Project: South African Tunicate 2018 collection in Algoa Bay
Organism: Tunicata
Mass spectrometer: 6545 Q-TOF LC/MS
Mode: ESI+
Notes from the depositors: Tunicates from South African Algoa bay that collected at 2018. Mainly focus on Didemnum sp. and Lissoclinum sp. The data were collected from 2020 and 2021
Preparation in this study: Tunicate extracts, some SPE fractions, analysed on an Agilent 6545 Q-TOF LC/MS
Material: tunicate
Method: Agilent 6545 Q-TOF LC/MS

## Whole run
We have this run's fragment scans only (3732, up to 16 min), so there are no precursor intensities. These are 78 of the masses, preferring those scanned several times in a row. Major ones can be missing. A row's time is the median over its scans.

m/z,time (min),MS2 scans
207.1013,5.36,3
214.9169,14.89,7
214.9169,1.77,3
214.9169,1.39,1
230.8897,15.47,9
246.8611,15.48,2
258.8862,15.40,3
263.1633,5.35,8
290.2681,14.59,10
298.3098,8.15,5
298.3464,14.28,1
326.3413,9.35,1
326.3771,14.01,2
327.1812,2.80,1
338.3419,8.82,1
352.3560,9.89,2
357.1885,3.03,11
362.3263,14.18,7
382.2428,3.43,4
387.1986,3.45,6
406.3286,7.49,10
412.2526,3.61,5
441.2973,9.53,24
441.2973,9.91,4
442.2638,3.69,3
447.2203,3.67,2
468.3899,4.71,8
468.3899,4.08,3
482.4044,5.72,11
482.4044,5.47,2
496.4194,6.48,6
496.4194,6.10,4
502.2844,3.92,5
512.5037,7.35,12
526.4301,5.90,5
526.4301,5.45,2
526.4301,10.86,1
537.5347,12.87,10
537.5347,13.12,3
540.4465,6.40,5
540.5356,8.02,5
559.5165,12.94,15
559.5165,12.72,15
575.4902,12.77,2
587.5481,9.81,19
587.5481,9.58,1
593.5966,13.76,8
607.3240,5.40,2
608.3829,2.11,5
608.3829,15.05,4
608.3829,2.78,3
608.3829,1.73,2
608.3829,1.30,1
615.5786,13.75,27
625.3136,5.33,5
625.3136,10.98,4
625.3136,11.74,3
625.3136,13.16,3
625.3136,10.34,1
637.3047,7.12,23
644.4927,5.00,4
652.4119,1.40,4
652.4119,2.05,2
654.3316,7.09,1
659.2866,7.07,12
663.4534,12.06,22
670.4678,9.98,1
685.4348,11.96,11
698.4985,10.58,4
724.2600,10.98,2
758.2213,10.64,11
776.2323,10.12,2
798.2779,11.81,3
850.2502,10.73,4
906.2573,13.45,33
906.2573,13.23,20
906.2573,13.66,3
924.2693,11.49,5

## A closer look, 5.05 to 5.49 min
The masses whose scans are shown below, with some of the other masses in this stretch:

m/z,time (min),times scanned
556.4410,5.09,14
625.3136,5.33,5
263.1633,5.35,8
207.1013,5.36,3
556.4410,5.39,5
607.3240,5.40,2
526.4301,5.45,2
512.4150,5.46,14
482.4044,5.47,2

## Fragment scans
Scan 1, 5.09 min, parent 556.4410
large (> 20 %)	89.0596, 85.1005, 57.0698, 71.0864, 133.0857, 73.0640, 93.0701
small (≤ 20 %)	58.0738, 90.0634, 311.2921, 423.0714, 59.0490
[M+NH4]+ of C28H58O9; probably Octaethylene glycol monododecyl ether, CCCCCCCCCCCCOCCOCCOCCOCCOCCOCCOCCOCCO or a near isomer. Likely class: Organooxygen compounds.
Annotated peaks:
  133.0857 C6H13O3+
  93.0701 C7H9+
  89.0596 C4H9O2+
  85.1005 C6H13+
  73.0640 C4H9O+
  71.0864 C5H11+
  59.0490 C3H7O+
  57.0698 C4H9+

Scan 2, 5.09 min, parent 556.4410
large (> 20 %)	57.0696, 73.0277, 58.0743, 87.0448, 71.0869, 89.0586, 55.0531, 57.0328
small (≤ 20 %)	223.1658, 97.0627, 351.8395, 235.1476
Likely formula C28H58O9 ([M+NH4]+, ion C28H62NO9+). This scan alone may not settle the call.
Annotated peaks:
  235.1476 C18H19+
  87.0448 C4H7O2+
  73.0277 C3H5O2+
  57.0696 C4H9+
  57.0328 C3H5O+
Possible structures for C28H58O9 [M+NH4]+ (probability):
  Octaethylene glycol monododecyl ether, CCCCCCCCCCCCOCCOCCOCCOCCOCCOCCOCCOCCO, p=0.45
  CCCCCCOCCOCCOCCOCCOCCOCCOCCOCCOCCCCCC, p=0.04
  none of these, p=0.51

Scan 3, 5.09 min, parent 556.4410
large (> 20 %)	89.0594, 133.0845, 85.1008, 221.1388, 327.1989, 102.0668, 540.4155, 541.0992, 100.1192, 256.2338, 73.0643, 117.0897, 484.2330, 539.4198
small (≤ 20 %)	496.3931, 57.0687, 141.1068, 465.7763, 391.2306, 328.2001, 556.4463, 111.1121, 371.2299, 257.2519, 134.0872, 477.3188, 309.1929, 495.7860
Likely formula C28H58O9 ([M+NH4]+, ion C28H62NO9+).

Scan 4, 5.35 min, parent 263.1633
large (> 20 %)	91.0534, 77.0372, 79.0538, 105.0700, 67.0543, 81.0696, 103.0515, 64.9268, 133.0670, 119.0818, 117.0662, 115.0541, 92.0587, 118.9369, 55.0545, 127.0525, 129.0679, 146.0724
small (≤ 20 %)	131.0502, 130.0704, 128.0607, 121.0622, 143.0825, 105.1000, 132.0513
Composition C16H23O3+; not identified further.

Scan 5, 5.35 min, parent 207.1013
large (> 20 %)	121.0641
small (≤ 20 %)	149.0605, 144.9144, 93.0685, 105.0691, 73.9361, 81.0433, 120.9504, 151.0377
Tentative composition C12H15O3+.
Annotated peaks:
  149.0605 C9H9O2+ (C3H6O lost)
  121.0641 C8H9O+ (C4H6O2 lost)
  105.0691 C8H9+

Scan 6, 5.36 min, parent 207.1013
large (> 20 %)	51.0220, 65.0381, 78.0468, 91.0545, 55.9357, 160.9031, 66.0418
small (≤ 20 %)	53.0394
Tentative composition C12H15O3+.
Annotated peaks:
  91.0545 C7H7+
  78.0468 C6H6+•
  65.0381 C5H5+
  53.0394 C4H5+
  51.0220 C4H3+
Possible structures for C12H14O3 [M+H]+ (probability):
  benzyl 4-oxopentanoate, CC(=O)CCC(=O)OCc1ccccc1, p=0.16
  Asperterreusine C, CC(C)(O)C1Cc2cc(C=O)ccc2O1, p=0.04
  none of these, p=0.80

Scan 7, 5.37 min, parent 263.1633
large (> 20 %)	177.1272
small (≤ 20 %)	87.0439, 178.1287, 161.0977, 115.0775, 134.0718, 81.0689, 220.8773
Composition C16H23O3+; not identified further. This scan alone may not settle the call.
Annotated peaks:
  177.1272 C12H17O+ (C4H6O2 lost)
  87.0439 C4H7O2+
  81.0689 C6H9+

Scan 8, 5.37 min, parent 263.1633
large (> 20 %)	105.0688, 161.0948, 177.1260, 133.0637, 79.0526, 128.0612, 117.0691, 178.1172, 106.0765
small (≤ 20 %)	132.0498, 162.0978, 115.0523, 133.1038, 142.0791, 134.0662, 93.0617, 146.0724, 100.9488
Composition C16H23O3+; not identified further. This scan alone may not settle the call.

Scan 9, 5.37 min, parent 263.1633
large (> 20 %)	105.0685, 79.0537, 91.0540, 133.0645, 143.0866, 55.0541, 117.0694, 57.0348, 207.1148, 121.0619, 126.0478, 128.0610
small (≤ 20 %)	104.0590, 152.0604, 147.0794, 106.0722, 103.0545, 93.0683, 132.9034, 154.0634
Tentative composition C16H23O3+.

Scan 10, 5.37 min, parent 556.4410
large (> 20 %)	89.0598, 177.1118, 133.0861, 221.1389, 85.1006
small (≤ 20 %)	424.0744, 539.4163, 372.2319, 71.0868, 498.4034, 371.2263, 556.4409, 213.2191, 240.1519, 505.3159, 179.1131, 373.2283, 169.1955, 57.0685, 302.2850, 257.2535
Tentatively Octaethylene glycol monododecyl ether, CCCCCCCCCCCCOCCOCCOCCOCCOCCOCCOCCOCCO or a related isomer (C28H58O9, [M+NH4]+). Likely class: Organooxygen compounds.
Annotated peaks:
  556.4409 C28H62NO9+ (precursor)
  539.4163 C28H59O9+ (NH3 lost)
  371.2263 C16H35O9+
  221.1389 C10H21O5+
  177.1118 C8H17O4+
  169.1955 C12H25+
  133.0861 C6H13O3+
  89.0598 C4H9O2+
  85.1006 C6H13+

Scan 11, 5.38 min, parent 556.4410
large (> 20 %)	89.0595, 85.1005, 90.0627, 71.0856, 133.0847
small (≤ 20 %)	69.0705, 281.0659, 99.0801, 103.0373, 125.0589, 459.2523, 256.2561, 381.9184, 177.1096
Tentatively Octaethylene glycol monododecyl ether, CCCCCCCCCCCCOCCOCCOCCOCCOCCOCCOCCOCCO or a related isomer (C28H58O9, [M+NH4]+). Likely class: Organooxygen compounds.
Annotated peaks:
  125.0589 C7H9O2+
  99.0801 C6H11O+
  89.0595 C4H9O2+
  85.1005 C6H13+
  71.0856 C5H11+
  69.0705 C5H9+

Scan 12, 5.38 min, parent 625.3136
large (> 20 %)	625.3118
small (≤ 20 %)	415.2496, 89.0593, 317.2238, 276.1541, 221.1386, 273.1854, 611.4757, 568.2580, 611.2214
Tentatively Cc1cc(CCC(=O)OCCOCCOCCOC(=O)CCc2cc(C)c(O)c(C(C)(C)C)c2)cc(C(C)(C)C)c1O (C34H50O8, [M+K]+). Likely class: Benzene and substituted derivatives. This ion alone may not settle the call.
Annotated peaks:
  625.3118 C34H50KO8+ (precursor)
  415.2496 C25H35O5+
  317.2238 C19H34KO+
  273.1854 C18H25O2+

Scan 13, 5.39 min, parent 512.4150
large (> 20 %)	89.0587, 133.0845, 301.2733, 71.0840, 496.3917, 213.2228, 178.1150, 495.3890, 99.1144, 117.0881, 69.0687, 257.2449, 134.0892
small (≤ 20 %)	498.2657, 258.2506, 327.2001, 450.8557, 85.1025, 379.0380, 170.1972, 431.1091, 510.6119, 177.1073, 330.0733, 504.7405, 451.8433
Likely formula C26H54O8 ([M+NH4]+, ion C26H58NO8+).

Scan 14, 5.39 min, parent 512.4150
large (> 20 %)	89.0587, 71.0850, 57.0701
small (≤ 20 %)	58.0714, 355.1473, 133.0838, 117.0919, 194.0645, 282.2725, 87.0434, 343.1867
Likely formula C26H54O8 ([M+NH4]+, ion C26H58NO8+). This scan alone may not settle the call.
Annotated peaks:
  117.0919 C6H13O2+
  89.0587 C4H9O2+
  87.0434 C4H7O2+
  71.0850 C5H11+
  57.0701 C4H9+
Possible structures for C26H54O8 [M+NH4]+ (probability):
  Dodecylheptaglycol, CCCCCCCCCCCCOCCOCCOCCOCCOCCOCCOCCO, p=0.35
  CCCCCCOCCOCCOCCOCCOCCOCCOCCOCCCCCC, p=0.03
  none of these, p=0.62

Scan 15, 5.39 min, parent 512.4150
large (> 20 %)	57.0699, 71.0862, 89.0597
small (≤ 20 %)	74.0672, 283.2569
Tentatively Dodecylheptaglycol, CCCCCCCCCCCCOCCOCCOCCOCCOCCOCCOCCO or a related isomer (C26H54O8, [M+NH4]+).
Annotated peaks:
  89.0597 C4H9O2+
  71.0862 C5H11+
  57.0699 C4H9+

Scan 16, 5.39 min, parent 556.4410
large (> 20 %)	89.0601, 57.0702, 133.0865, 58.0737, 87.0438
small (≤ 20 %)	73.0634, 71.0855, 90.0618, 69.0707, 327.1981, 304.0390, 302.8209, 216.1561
[M+NH4]+ of C28H58O9; probably Octaethylene glycol monododecyl ether, CCCCCCCCCCCCOCCOCCOCCOCCOCCOCCOCCOCCO or a near isomer. Likely class: Organooxygen compounds.
Annotated peaks:
  133.0865 C6H13O3+
  89.0601 C4H9O2+
  87.0438 C4H7O2+
  71.0855 C5H11+
  69.0707 C5H9+
  57.0702 C4H9+

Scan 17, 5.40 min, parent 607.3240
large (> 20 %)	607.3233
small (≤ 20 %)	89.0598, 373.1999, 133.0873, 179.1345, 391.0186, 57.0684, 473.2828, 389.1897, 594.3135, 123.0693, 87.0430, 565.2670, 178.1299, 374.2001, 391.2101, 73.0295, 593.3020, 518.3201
Tentative composition C34H48NaO8+.
Annotated peaks:
  607.3233 C34H48NaO8+ (precursor)
  594.3135 C33H47NaO8+•
  87.0430 C4H7O2+

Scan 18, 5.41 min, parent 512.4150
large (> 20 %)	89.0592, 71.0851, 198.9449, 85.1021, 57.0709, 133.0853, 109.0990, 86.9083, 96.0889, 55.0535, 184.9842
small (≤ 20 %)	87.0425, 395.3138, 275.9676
Tentatively Dodecylheptaglycol, CCCCCCCCCCCCOCCOCCOCCOCCOCCOCCOCCO or a related isomer (C26H54O8, [M+NH4]+). Likely class: Organooxygen compounds. This scan alone may not settle the call.
Annotated peaks:
  395.3138 C24H43O4+
  133.0853 C6H13O3+
  89.0592 C4H9O2+
  85.1021 C6H13+
  71.0851 C5H11+
  55.0535 C4H7+

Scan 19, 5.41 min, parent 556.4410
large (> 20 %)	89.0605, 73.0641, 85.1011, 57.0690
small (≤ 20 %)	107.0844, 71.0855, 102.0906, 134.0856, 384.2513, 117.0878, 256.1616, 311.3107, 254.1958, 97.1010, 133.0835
[M+NH4]+ of C28H58O9; probably Octaethylene glycol monododecyl ether, CCCCCCCCCCCCOCCOCCOCCOCCOCCOCCOCCOCCO or a near isomer. Likely class: Organooxygen compounds.
Annotated peaks:
  97.1010 C7H13+
  89.0605 C4H9O2+
  85.1011 C6H13+
  73.0641 C4H9O+
  71.0855 C5H11+
  57.0690 C4H9+

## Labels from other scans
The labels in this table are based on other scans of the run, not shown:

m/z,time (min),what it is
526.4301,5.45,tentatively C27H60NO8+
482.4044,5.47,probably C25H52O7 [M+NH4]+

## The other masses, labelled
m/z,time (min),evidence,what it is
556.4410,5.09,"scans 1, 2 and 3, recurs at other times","likely Octaethylene glycol monododecyl ether or an isomer, C28H58O9 [M+NH4]+, usually a lab contaminant (perhaps background, or a peak's tail)"
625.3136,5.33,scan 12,"tentatively Cc1cc(CCC(=O)OCCOCCOCCOC(=O)CCc2cc(C)c(O)c(C(C)(C)C)c2)cc(C(C)(C)C)c1O, C34H50O8 [M+K]+, usually a lab contaminant"
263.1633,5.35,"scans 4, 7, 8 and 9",probably C16H23O3+
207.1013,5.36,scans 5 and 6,tentatively C12H15O3+
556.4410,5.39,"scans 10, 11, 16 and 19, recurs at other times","likely Octaethylene glycol monododecyl ether or an isomer, C28H58O9 [M+NH4]+, usually a lab contaminant (perhaps background, or a peak's tail)"
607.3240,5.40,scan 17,tentatively C34H48NaO8+
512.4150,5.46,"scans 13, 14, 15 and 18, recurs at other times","tentatively Dodecylheptaglycol or an isomer, C26H54O8 [M+NH4]+, usually a lab contaminant (perhaps background, or a peak's tail)"